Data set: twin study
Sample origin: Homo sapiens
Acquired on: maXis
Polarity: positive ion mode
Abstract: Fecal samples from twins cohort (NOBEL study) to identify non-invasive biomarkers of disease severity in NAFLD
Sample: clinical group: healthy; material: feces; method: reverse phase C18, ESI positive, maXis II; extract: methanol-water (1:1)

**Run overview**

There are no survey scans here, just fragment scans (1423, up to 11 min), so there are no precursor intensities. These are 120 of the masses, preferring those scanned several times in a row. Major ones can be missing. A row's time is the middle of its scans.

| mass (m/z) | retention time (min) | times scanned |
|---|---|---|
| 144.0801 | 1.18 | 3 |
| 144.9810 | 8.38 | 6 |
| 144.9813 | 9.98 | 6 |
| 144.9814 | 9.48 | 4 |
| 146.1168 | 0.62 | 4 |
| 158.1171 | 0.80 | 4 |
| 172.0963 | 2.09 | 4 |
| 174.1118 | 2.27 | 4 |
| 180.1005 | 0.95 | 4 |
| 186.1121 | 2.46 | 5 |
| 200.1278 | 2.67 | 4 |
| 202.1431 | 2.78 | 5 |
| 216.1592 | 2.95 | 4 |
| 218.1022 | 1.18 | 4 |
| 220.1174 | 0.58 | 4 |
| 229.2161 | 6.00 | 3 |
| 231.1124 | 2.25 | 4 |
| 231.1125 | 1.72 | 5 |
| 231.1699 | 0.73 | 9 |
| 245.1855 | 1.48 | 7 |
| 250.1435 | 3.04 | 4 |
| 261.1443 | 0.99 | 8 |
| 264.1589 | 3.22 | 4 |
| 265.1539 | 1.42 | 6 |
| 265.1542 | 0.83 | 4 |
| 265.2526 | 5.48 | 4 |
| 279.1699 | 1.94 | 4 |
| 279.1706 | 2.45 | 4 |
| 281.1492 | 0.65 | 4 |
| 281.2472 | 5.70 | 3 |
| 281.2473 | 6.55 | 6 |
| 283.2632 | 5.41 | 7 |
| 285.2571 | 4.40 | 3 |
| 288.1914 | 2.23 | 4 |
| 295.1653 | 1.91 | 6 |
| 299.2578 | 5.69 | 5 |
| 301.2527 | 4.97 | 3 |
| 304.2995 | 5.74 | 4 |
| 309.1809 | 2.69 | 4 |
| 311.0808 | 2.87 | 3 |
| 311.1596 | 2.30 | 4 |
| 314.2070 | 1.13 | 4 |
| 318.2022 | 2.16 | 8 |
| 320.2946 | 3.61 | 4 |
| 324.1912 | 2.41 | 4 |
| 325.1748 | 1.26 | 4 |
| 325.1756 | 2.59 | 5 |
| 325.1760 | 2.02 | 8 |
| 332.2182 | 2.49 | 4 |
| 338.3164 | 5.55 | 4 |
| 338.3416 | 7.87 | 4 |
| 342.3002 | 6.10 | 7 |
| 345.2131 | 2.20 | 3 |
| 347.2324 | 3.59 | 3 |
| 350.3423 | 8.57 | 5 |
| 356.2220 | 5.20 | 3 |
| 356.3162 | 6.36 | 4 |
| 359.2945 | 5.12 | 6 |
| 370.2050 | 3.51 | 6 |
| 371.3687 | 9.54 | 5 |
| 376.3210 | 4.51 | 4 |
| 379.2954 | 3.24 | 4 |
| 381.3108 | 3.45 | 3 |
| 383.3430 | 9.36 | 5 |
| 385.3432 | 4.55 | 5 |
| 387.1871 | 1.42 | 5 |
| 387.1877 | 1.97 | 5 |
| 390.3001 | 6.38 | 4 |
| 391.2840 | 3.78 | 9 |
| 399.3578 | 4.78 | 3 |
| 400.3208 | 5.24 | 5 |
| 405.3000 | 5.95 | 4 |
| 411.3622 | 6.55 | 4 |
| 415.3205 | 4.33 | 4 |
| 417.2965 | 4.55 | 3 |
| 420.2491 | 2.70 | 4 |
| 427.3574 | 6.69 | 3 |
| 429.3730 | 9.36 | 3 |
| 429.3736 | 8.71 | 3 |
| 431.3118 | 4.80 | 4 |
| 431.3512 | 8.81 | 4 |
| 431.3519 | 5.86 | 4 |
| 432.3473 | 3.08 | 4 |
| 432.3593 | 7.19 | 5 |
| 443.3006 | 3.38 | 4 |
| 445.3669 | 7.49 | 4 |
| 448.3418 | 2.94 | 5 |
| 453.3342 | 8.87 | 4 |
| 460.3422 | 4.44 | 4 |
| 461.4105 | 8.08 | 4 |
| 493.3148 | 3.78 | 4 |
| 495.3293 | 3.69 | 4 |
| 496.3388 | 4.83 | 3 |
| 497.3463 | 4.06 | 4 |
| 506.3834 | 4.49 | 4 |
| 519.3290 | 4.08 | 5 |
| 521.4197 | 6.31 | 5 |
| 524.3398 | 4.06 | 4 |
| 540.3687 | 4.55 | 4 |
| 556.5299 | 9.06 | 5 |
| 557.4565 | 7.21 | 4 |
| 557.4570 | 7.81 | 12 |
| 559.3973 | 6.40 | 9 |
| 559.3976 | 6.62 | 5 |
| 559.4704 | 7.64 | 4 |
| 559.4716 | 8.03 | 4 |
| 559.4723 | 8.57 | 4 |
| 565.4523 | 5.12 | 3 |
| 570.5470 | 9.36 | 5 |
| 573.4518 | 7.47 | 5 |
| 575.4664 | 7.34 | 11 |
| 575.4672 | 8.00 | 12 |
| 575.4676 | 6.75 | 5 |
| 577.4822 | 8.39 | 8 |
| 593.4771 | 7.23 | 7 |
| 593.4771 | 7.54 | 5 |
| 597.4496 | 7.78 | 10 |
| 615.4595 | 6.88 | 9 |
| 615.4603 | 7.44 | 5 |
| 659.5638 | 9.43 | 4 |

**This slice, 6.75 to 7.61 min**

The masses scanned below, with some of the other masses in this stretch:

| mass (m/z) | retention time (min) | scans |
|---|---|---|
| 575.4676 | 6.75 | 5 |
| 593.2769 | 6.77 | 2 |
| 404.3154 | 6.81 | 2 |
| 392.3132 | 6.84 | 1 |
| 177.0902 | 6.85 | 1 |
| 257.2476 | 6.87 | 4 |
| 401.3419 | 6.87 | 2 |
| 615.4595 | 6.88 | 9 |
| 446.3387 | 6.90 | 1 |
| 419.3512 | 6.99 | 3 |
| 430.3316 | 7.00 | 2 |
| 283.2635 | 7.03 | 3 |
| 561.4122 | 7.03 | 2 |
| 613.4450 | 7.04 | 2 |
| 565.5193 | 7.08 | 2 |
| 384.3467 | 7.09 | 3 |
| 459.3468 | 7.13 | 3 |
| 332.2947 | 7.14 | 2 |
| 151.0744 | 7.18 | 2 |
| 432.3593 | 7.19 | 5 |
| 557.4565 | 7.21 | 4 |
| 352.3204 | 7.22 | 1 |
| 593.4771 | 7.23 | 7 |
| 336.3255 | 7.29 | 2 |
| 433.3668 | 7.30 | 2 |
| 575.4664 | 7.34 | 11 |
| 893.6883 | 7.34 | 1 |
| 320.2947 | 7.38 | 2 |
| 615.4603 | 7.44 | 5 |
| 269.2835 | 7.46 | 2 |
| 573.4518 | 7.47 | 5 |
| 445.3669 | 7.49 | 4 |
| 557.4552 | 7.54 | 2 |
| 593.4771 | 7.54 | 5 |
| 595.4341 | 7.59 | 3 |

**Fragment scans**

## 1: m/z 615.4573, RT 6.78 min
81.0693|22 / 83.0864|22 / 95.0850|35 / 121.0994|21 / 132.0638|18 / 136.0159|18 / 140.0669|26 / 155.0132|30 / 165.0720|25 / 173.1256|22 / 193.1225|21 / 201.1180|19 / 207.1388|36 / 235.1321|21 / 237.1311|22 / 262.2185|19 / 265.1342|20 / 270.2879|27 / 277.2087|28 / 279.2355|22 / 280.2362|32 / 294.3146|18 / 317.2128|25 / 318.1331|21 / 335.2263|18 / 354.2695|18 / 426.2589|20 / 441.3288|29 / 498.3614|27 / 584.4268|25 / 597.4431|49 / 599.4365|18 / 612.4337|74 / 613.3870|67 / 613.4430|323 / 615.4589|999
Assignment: Best ion formula, uncertain: C36H64NaO6+. A better scan would help confirm this.

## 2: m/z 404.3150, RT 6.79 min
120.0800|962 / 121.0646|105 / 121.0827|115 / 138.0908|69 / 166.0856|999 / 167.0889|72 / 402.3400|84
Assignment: Likely Phe-C16:0, CCCCCCCCCCCCCCCC(=O)NC(Cc1ccccc1)C(=O)O or a close isomer (C25H41NO3, [M+H]+). Likely class: Carboxylic acids and derivatives.
Fragment ions: 166.0856 C9H12NO2+ | 138.0908 C8H12NO+ | 121.0646 C8H9O+ | 120.0800 C8H10N+

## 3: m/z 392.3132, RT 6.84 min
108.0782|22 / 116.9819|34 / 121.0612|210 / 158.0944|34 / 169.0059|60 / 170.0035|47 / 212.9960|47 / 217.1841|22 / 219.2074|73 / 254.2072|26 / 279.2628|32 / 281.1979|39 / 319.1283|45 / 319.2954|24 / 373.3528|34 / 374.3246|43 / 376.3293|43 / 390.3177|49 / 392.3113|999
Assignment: Composition C22H43NNaO3+; not identified further. This ion alone may not settle the call.

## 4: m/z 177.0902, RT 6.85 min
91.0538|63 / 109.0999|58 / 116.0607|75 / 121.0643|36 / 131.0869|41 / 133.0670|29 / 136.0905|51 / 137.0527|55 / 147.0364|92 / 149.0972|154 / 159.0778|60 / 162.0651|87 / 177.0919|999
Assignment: Precursor loses H2O to 159.0778. Low-mass fragments fit 121.0643 C8H9O+, 91.0538 C7H7+.

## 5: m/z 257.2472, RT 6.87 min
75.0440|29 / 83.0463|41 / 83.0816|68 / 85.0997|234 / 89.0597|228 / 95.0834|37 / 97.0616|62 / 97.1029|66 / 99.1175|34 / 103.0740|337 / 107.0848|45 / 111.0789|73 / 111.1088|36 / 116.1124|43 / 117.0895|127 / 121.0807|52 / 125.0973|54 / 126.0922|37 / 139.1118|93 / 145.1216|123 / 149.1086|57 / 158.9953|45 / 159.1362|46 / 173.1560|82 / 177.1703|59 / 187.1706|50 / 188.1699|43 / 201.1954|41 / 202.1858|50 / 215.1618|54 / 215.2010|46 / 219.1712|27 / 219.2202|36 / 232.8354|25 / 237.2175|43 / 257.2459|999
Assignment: Composition C16H33O2+; not identified further.
Structure candidates for C16H32O2 [M+H]+, most likely first: Methyl pentadecanoate, CCCCCCCCCCCCCCC(=O)OC: 25% | Ethyl myristate, CCCCCCCCCCCCCC(=O)OCC: 7% | none of these: 68%
Fragment ions: 257.2459 C16H33O2+ precursor | 159.1362 C9H19O2+ loss of C7H14 | 145.1216 C8H17O2+ loss of C8H16 | 139.1118 C9H15O+ | 117.0895 C6H13O2+ loss of C10H20 | 111.0789 C7H11O+ | 107.0848 C8H11+ | 103.0740 C5H11O2+ loss of C11H22 | 85.0997 C6H13+ loss of C10H20O2 | 75.0440 C3H7O2+ loss of C13H26

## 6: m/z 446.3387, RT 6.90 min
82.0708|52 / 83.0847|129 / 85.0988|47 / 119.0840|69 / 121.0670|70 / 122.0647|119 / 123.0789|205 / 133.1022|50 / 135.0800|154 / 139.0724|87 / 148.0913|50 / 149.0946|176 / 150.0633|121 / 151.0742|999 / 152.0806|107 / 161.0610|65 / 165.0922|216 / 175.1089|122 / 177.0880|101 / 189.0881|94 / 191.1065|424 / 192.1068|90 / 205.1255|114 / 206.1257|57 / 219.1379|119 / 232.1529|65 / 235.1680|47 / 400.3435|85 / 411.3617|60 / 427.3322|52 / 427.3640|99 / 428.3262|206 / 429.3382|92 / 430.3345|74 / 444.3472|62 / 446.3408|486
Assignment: Precursor loses H2O to 428.3262. Low-mass fragments fit 152.0806 C7H10N3O+, 135.0800 C9H11O+, 83.0847 C6H11+.

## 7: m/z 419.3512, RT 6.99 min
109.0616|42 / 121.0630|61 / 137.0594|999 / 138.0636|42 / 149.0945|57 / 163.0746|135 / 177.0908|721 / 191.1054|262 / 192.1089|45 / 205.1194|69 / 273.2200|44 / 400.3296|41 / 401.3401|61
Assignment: Likely formula C27H46O3 ([M+H]+, ion C27H47O3+).
Structure candidates for C27H46O3 [M+H]+, most likely first: Cc1cc(O)cc2c1OC(C)(CCCC(C)CCCC(C)CCCC(C)CO)CC2: 49% | none of these: 51%
Fragment ions: 401.3401 C27H45O2+ loss of H2O | 273.2200 C19H29O+ loss of C8H18O2 | 191.1054 C12H15O2+ | 177.0908 C11H13O2+ | 163.0746 C10H11O2+ | 149.0945 C10H13O+ | 137.0594 C8H9O2+

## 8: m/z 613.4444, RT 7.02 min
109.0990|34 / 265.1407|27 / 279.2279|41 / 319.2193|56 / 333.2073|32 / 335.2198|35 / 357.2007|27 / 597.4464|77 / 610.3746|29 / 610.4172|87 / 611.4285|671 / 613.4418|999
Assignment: Best ion formula, uncertain: C38H61O6+.

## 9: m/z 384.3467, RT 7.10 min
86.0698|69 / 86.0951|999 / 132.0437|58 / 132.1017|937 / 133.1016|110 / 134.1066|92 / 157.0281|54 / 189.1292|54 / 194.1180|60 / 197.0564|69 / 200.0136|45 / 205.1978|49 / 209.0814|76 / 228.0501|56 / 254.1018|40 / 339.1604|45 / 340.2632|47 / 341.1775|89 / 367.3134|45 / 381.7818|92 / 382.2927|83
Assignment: Likely formula C23H45NO3 ([M+H]+, ion C23H46NO3+).
Fragment ions: 132.1017 C6H14NO2+ | 86.0951 C5H12N+

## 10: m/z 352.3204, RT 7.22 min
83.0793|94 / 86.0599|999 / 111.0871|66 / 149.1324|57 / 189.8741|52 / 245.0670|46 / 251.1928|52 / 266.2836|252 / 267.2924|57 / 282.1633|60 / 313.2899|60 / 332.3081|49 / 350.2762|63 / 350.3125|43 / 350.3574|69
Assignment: Best ion formula, uncertain: C22H42NO2+.
Fragment ions: 149.1324 C11H17+ | 86.0599 C4H8NO+

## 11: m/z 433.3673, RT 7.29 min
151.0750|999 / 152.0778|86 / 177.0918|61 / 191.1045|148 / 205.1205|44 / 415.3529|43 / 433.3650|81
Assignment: Likely formula C28H48O3 ([M+H]+, ion C28H49O3+).
Fragment ions: 433.3650 C28H49O3+ precursor | 205.1205 C13H17O2+ | 191.1045 C12H15O2+ | 151.0750 C9H11O2+

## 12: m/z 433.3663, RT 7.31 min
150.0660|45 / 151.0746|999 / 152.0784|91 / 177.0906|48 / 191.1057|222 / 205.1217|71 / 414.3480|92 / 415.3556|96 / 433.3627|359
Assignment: Composition C28H49O3+; not identified further. Likely class: Prenol lipids.
Fragment ions: 433.3627 C28H49O3+ precursor | 415.3556 C28H47O2+ loss of H2O | 205.1217 C13H17O2+ | 191.1057 C12H15O2+ | 177.0906 C11H13O2+ | 151.0746 C9H11O2+

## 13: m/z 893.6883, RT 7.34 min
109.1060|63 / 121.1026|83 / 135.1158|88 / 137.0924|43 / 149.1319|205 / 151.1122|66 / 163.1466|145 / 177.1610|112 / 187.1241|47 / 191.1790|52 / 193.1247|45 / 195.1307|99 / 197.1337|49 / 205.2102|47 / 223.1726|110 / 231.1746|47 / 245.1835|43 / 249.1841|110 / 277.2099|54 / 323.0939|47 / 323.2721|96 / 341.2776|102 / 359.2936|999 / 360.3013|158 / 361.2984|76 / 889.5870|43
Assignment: Low-mass fragments fit 163.1466 C12H19+, 149.1319 C11H17+, 135.1158 C10H15+.

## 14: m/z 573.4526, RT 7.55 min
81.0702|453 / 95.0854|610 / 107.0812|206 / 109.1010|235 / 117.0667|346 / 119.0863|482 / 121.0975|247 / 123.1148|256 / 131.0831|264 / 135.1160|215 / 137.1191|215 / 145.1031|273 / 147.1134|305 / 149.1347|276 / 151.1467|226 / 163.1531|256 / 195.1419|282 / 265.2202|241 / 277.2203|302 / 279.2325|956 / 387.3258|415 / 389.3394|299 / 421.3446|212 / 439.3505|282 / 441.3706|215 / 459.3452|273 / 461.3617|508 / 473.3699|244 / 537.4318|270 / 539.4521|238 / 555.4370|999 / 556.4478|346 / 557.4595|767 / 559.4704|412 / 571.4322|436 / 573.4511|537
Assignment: Composition C36H61O5+; not identified further. A better scan would help confirm this.

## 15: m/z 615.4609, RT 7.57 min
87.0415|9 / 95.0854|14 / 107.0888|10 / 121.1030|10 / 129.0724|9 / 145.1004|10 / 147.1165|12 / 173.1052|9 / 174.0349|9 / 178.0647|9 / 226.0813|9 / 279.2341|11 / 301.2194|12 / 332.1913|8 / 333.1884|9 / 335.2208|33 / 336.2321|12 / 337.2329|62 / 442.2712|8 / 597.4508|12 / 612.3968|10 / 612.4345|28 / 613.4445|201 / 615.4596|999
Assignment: Best ion formula, uncertain: C38H63O6+.

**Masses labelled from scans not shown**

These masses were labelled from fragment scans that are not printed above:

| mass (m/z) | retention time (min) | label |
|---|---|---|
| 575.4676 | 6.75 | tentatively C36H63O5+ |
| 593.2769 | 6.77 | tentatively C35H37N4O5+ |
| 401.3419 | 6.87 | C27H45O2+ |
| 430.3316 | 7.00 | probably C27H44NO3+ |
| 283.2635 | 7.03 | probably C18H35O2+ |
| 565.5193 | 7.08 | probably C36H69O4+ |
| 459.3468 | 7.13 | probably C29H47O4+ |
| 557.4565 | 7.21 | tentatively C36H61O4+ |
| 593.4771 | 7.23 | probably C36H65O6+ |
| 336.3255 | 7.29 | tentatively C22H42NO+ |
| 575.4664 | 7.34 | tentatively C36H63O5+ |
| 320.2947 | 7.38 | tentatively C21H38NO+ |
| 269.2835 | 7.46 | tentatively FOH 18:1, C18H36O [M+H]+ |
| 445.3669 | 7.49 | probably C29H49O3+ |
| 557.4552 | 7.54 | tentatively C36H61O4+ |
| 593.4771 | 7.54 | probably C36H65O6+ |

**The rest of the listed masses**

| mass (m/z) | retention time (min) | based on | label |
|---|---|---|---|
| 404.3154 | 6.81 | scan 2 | likely Phe-C16:0 or an isomer, C25H41NO3 [M+H]+ |
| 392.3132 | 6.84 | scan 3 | probably C22H43NNaO3+ |
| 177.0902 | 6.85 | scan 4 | unassigned |
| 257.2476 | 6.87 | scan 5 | C16H33O2+ |
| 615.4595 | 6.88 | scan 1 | tentatively C36H64NaO6+ |
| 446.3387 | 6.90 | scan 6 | unassigned |
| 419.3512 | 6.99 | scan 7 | probably C27H46O3 [M+H]+ |
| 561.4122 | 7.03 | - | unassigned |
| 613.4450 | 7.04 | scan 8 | tentatively C38H61O6+ |
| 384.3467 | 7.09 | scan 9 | probably C23H45NO3 [M+H]+ |
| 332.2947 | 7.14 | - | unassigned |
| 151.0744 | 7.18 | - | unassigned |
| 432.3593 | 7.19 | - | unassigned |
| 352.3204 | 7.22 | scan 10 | tentatively C22H42NO2+ |
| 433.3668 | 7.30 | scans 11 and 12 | probably C28H48O3 [M+H]+ |
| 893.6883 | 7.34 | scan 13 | unassigned |
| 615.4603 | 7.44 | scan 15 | tentatively C38H63O6+ |
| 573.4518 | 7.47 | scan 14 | probably C36H61O5+ |
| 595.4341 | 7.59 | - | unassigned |